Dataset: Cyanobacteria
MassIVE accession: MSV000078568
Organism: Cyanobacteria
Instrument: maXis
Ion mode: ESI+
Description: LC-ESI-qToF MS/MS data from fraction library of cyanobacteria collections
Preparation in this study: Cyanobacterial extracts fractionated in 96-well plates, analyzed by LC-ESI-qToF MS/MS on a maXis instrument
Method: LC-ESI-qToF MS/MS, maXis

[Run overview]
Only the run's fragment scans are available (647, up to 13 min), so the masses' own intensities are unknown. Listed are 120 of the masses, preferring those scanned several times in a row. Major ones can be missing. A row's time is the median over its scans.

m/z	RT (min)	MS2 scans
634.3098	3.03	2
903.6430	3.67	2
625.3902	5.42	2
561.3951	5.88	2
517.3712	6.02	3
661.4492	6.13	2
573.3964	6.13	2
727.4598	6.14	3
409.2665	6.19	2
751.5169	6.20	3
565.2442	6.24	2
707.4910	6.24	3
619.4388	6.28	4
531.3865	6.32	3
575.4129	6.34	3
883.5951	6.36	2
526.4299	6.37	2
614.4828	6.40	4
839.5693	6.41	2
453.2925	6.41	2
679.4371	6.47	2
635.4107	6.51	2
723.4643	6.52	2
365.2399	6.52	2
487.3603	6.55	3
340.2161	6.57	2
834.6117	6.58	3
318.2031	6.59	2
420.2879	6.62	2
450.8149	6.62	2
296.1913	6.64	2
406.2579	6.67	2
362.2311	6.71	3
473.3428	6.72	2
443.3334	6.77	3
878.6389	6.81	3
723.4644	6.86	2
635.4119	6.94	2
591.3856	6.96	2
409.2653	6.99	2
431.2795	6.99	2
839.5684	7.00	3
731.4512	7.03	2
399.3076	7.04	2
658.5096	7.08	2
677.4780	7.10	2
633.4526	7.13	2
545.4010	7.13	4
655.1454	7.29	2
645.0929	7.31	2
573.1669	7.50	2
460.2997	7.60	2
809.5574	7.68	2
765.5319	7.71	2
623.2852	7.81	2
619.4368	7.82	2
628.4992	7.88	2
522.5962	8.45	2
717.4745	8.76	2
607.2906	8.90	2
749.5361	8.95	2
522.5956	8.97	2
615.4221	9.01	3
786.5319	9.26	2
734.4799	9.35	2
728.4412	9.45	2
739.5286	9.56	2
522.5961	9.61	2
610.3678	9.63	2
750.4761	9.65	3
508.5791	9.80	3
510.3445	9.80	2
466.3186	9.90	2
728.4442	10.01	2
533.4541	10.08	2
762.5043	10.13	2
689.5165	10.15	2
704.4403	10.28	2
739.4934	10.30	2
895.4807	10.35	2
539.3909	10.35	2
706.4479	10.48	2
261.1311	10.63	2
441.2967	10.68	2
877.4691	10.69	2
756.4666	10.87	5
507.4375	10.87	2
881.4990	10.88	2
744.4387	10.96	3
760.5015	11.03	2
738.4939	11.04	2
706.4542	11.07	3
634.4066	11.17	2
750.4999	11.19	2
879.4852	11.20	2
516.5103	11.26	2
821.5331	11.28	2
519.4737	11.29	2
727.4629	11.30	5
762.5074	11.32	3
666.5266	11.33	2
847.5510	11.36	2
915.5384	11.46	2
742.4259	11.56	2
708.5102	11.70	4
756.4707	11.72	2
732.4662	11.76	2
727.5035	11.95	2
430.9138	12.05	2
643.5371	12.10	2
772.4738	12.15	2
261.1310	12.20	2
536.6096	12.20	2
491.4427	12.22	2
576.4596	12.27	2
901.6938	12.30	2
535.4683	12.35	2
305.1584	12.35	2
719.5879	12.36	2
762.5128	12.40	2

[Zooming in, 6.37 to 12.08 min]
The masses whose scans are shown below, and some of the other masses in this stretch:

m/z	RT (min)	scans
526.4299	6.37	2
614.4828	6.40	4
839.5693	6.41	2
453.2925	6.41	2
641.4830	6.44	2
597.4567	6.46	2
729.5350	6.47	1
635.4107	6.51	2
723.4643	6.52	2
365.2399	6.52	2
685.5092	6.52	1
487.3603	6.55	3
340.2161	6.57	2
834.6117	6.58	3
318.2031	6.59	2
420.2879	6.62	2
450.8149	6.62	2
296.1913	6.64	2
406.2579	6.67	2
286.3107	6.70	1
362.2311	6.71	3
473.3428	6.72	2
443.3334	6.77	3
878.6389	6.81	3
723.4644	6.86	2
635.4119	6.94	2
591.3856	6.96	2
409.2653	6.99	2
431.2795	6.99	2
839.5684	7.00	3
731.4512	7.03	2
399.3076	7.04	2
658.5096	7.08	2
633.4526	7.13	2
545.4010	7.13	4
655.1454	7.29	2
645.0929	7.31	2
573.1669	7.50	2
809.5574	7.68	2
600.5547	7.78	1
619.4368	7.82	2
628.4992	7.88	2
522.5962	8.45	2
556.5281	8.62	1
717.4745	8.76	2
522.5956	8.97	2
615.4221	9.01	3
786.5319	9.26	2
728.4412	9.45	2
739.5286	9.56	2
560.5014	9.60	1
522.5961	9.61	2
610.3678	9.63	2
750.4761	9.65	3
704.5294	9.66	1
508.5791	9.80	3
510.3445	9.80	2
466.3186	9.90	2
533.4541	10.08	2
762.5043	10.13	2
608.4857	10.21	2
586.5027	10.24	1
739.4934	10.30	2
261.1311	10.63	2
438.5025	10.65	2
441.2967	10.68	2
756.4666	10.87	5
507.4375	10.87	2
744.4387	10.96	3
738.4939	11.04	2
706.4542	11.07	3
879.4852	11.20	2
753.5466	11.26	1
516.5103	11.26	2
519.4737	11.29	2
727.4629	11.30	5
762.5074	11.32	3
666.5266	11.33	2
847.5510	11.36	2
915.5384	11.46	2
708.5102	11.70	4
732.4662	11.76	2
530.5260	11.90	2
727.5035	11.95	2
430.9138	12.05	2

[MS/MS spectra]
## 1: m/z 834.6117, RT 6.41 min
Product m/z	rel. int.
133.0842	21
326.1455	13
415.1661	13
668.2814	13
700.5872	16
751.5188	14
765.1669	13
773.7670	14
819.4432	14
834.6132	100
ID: Ion formula probably C48H84NO10+. The call may need more than this one scan.

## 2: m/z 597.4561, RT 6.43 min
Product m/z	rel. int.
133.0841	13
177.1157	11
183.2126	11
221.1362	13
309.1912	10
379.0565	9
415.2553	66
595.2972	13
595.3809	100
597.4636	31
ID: Ion formula probably C31H65O10+.

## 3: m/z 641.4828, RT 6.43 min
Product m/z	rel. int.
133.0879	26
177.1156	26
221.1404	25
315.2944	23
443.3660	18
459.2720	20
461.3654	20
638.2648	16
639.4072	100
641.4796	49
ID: Ion formula probably C33H69O11+. This scan alone may not settle the call. Much of the strong signal is not assigned to this ion.

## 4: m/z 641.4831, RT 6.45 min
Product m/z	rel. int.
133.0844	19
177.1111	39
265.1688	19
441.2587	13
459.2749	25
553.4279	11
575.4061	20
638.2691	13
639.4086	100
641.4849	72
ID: Ion formula probably C33H69O11+. This scan alone may not settle the call.

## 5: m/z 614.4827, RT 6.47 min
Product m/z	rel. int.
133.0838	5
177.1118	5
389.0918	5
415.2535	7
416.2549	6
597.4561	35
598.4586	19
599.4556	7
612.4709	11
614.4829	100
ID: Ion formula C31H68NO10+; adduct and structure open. This scan alone may not settle the call.

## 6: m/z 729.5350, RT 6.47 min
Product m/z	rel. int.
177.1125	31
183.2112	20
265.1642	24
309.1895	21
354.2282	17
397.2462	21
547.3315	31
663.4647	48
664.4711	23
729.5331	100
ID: Ion formula probably C37H77O13+.
Peak formulas, by exact mass: 177.1125 C8H17O4+ | 183.2112 C13H27+ | 265.1642 C12H25O6+ | 309.1895 C14H29O7+ | 397.2462 C18H37O9+ | 547.3315 C24H51O13+ | 663.4647 C35H67O11+ | 729.5331 precursor
Structure candidates for C37H76O13 [M+H]+, most likely first: 14% CCCCCCCCCCCCCOCCOCCOCCOCCOCCOCCOCCOCCOCCOCCOCCOCCO | 4% CCCCCCCC(CCCCC)OCCOCCOCCOCCOCCOCCOCCOCCOCCOCCOCCOCCO | 3% CC(C)CCCCCCCCCCOCCOCCOCCOCCOCCOCCOCCOCCOCCOCCOCCOCCO | 3% CCCCCCC(CCCCC)COCCOCCOCCOCCOCCOCCOCCOCCOCCOCCOCCOCCO | 76% something else

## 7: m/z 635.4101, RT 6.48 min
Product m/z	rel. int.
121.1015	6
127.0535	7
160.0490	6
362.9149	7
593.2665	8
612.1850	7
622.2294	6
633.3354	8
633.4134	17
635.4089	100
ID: Ion formula probably C31H64KO10+. Another ion of the same compound would help confirm this.

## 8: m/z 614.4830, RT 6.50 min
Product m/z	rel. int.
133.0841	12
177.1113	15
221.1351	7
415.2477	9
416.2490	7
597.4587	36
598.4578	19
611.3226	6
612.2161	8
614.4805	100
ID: Ion formula C31H68NO10+; adduct and structure open. This scan alone may not settle the call.

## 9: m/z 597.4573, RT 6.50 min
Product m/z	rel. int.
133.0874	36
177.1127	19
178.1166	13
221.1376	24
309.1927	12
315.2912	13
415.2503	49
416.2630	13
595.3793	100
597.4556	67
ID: Ion formula probably C31H65O10+.
Peak formulas, by exact mass: 133.0874 C6H13O3+ | 177.1127 C8H17O4+ | 221.1376 C10H21O5+ | 309.1927 C14H29O7+ | 315.2912 C19H39O3+ | 415.2503 C18H39O10+ | 597.4556 precursor
Structure candidates for C31H64O10 [M+H]+, most likely first: 14% CCCCCCCCCCCCCOCCOCCOCCOCCOCCOCCOCCOCCOCCO | 8% COCCCCCCC(OC)C(CCCCCCCCOCCOCCOCCOCCOCCOCCO)OC | 4% CCCCCCCC(CCCCC)OCCOCCOCCOCCOCCOCCOCCOCCOCCO | 4% CC(C)CCCCCCCCCCOCCOCCOCCOCCOCCOCCOCCOCCOCCO | 70% something else

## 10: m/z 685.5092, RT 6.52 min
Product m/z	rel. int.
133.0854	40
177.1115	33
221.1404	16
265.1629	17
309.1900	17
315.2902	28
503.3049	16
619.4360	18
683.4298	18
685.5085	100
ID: Ion formula probably C35H73O12+.
Peak formulas, by exact mass: 133.0854 C6H13O3+ | 177.1115 C8H17O4+ | 221.1404 C10H21O5+ | 265.1629 C12H25O6+ | 309.1900 C14H29O7+ | 315.2902 C19H39O3+ | 503.3049 C22H47O12+ | 619.4360 C33H63O10+ | 685.5085 precursor
Structure candidates for C35H72O12 [M+H]+, most likely first: 19% CCCCCCCCCCCCCOCCOCCOCCOCCOCCOCCOCCOCCOCCOCCOCCO | 10% CC(C)CCCCCCCCCCOCCOCCOCCOCCOCCOCCOCCOCCOCCOCCOCCO | 71% something else

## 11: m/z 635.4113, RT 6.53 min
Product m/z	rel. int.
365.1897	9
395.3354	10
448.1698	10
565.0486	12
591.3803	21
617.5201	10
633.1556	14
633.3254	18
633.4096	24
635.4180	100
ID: Ion formula probably C31H64KO10+. Another ion of the same compound would help confirm this.

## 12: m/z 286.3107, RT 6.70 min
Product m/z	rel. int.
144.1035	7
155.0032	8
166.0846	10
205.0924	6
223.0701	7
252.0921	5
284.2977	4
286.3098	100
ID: Ion formula probably C18H40NO+. This scan alone may not settle the call.

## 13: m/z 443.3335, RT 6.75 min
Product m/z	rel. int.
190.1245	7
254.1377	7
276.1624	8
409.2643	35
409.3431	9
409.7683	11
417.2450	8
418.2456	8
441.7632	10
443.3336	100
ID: Ion formula C23H48NaO6+; adduct and structure open. Another ion of the same compound would help confirm this.

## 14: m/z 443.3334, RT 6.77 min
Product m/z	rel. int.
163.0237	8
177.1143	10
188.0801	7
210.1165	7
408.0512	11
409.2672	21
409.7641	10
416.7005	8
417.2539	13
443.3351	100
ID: Ion formula C23H48NaO6+; adduct and structure open. Another ion of the same compound would help confirm this.

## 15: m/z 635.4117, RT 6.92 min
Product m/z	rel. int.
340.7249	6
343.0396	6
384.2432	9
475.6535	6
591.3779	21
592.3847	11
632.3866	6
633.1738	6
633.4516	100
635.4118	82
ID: Ion formula probably C31H64KO10+. Another ion of the same compound would help confirm this. Much of the strong signal is not assigned to this ion.

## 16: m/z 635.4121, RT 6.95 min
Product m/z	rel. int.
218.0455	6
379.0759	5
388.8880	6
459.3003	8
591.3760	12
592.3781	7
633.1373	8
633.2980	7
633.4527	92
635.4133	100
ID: Ion formula probably C31H64KO10+. Another ion of the same compound would help confirm this.

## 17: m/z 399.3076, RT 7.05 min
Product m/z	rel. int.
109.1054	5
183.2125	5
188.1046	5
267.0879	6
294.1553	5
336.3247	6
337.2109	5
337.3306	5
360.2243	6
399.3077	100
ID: Ion formula probably C21H44NaO5+. Another ion of the same compound would help confirm this.

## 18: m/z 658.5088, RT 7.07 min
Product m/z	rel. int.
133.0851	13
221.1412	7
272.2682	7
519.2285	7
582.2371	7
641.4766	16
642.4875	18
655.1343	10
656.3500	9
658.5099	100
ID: Ion formula probably C33H72NO11+. The call may need more than this one scan.

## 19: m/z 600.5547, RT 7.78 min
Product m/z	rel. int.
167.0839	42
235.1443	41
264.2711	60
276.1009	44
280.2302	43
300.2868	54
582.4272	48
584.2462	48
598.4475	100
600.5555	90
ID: Ion formula probably C36H74NO5+. Much of the strong signal is not assigned to this ion.

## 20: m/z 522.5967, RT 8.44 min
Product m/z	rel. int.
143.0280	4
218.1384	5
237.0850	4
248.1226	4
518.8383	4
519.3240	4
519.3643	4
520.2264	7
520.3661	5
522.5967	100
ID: Ion formula probably C36H76N+. This scan alone may not settle the call.

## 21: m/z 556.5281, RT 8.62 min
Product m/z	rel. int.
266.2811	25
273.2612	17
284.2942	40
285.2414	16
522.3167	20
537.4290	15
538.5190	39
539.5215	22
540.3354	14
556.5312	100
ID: Ion formula probably C34H70NO4+.

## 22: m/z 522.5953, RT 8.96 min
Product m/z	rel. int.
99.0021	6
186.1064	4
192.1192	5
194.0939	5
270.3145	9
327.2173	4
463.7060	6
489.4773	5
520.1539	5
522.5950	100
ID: Ion formula probably C36H76N+. This scan alone may not settle the call.

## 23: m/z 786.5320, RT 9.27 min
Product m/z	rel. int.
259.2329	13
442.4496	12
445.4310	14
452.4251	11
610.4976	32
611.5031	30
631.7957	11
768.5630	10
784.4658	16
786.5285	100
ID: Ion formula probably C42H77NO10P+.
Peak formulas, by exact mass: 452.4251 C32H54N+ | 610.4976 C36H69NO4P+ | 786.5285 precursor

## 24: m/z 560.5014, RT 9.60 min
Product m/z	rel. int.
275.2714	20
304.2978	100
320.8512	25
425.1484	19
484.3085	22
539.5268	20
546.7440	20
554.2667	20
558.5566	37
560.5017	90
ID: Ion formula C34H67NNaO3+; adduct and structure open. Another ion of the same compound would help confirm this. Much of the strong signal is not assigned to this ion.

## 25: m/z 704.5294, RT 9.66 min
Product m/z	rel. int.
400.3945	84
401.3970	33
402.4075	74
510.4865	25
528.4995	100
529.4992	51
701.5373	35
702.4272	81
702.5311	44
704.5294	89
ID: Likely formula C38H73NO10 ([M+H]+, ion C38H74NO10+).
Peak formulas, by exact mass: 402.4075 C28H52N+ | 510.4865 C32H64NO3+ | 528.4995 C32H66NO4+ | 529.4992 C36H65O2+ | 704.5294 precursor
Structure candidates for C38H73NO10 [M+H]+, most likely first: 44% Alpha-Galactouronosylceramide II, CCCCCCCCCCCCCCCC(O)C(COC1OC(C(=O)O)C(O)C(O)C1O)NC(=O)C(O)CCCCCCCCCCCC | 56% something else

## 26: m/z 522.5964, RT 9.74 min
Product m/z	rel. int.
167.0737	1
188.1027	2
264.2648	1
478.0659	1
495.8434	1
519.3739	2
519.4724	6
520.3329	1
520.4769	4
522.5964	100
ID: Ion formula probably C36H76N+. This scan alone may not settle the call.

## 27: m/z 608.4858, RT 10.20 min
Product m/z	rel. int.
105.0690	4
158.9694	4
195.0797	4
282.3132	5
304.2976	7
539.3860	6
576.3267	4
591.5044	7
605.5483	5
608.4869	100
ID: Ion formula probably C34H67NNaO6+. Another ion of the same compound would help confirm this.

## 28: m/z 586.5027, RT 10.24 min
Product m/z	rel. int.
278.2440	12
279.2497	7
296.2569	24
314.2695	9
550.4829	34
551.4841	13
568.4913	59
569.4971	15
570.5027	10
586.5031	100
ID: Ion formula probably C34H68NO6+.
Peak formulas, by exact mass: 296.2569 C18H34NO2+ | 314.2695 C18H36NO3+ | 550.4829 C34H64NO4+ | 568.4913 C34H66NO5+ | 586.5031 precursor

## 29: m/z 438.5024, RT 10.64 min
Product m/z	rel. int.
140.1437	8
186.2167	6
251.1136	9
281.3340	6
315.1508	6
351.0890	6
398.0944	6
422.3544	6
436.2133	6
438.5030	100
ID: Ion formula probably C30H64N+. This scan alone may not settle the call.

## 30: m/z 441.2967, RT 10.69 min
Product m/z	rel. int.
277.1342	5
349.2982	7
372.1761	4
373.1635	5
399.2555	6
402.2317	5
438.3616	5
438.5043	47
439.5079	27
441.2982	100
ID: Ion formula probably C26H42NaO4+. This scan alone may not settle the call.

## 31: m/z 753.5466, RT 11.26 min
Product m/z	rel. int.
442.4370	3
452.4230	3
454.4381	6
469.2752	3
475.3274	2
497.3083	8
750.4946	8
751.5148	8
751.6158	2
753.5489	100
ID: Ion formula probably C41H78NaO10+. Another ion of the same compound would help confirm this.

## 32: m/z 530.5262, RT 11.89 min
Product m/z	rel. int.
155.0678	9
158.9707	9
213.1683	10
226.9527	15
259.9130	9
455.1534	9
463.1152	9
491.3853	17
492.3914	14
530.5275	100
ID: Ion formula probably C34H69NNaO+. Another ion of the same compound would help confirm this.

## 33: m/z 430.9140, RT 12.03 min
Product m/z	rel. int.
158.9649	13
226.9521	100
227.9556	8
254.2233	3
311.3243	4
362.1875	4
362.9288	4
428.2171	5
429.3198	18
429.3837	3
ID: Likely salt cluster ion.

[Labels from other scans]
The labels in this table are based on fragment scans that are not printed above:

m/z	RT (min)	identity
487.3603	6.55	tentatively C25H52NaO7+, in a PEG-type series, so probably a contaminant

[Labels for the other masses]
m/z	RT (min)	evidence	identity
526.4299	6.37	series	probably a PEG-type polymer or detergent, one of a series 44.026 Da apart in neutral mass
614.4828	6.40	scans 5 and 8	probably C31H68NO10+, in a PEG-type series, so probably a contaminant
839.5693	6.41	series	probably a PEG-type polymer or detergent, one of a series 44.026 Da apart in neutral mass
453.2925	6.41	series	probably a PEG-type polymer or detergent, one of a series 44.026 Da apart in neutral mass
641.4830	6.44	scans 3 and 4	tentatively C33H69O11+ (the spectrum may be mixed), in a PEG-type series, so probably a contaminant
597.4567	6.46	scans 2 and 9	tentatively C31H65O10+, in a PEG-type series, so probably a contaminant
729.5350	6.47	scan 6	tentatively C37H77O13+, in a PEG-type series, so probably a contaminant
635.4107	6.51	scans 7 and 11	tentatively C31H64KO10+, in a PEG-type series, so probably a contaminant
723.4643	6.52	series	probably a PEG-type polymer or detergent, one of a series 44.026 Da apart in neutral mass
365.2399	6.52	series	probably a PEG-type polymer or detergent, one of a series 44.026 Da apart in neutral mass
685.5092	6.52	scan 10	tentatively C35H73O12+, in a PEG-type series, so probably a contaminant
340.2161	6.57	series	probably a PEG-type polymer or detergent, one of a series 44.026 Da apart in neutral mass
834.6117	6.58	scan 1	tentatively C48H84NO10+, in a PEG-type series, so probably a contaminant
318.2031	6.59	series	probably a PEG-type polymer or detergent, one of a series 44.026 Da apart in neutral mass
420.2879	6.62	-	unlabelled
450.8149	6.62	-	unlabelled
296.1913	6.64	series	probably a PEG-type polymer or detergent, one of a series 44.026 Da apart in neutral mass
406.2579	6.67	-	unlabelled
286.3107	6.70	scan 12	tentatively C18H40NO+
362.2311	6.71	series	probably a PEG-type polymer or detergent, one of a series 44.026 Da apart in neutral mass
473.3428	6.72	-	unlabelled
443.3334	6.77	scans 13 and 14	probably C23H48NaO6+, in a PEG-type series, so probably a contaminant
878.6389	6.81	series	probably a PEG-type polymer or detergent, one of a series 44.026 Da apart in neutral mass
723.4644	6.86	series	probably a PEG-type polymer or detergent, one of a series 44.026 Da apart in neutral mass
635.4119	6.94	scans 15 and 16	tentatively C31H64KO10+ (the spectrum may be mixed), in a PEG-type series, so probably a contaminant
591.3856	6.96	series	probably a PEG-type polymer or detergent, one of a series 44.026 Da apart in neutral mass
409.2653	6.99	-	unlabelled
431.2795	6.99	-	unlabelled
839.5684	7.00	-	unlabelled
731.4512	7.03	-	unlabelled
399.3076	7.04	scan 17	tentatively C21H44NaO5+, in a PEG-type series, so probably a contaminant
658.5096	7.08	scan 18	tentatively C33H72NO11+
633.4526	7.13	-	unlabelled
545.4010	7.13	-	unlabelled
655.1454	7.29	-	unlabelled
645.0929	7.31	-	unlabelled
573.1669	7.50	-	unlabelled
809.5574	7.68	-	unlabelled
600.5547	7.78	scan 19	tentatively C36H74NO5+ (the spectrum may be mixed)
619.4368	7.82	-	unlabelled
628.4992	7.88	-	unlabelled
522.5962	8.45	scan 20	tentatively C36H76N+
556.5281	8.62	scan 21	tentatively C34H70NO4+
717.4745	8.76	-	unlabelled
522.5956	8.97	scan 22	tentatively C36H76N+
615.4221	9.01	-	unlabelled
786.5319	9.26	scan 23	tentatively C42H77NO10P+
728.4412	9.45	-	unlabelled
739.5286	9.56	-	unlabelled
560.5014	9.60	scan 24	probably C34H67NNaO3+ (the spectrum may be mixed)
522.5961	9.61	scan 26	tentatively C36H76N+
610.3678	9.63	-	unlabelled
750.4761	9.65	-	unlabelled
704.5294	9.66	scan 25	probably C38H73NO10 [M+H]+
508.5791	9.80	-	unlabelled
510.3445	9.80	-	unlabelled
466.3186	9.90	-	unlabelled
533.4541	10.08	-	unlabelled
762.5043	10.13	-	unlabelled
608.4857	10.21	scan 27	tentatively C34H67NNaO6+
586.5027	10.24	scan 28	tentatively C34H68NO6+
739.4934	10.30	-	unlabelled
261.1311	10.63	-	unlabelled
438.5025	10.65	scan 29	tentatively C30H64N+
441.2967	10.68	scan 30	tentatively C26H42NaO4+
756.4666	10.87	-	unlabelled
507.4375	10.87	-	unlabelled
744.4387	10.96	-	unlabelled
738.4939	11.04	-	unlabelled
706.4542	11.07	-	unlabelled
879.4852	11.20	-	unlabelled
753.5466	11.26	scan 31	tentatively C41H78NaO10+
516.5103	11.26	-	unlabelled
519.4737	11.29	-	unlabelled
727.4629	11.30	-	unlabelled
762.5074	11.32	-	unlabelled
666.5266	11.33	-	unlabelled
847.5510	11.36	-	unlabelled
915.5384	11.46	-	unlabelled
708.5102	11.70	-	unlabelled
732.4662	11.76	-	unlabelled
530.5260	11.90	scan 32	tentatively C34H69NNaO+
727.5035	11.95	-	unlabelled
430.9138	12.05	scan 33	probably a salt cluster ion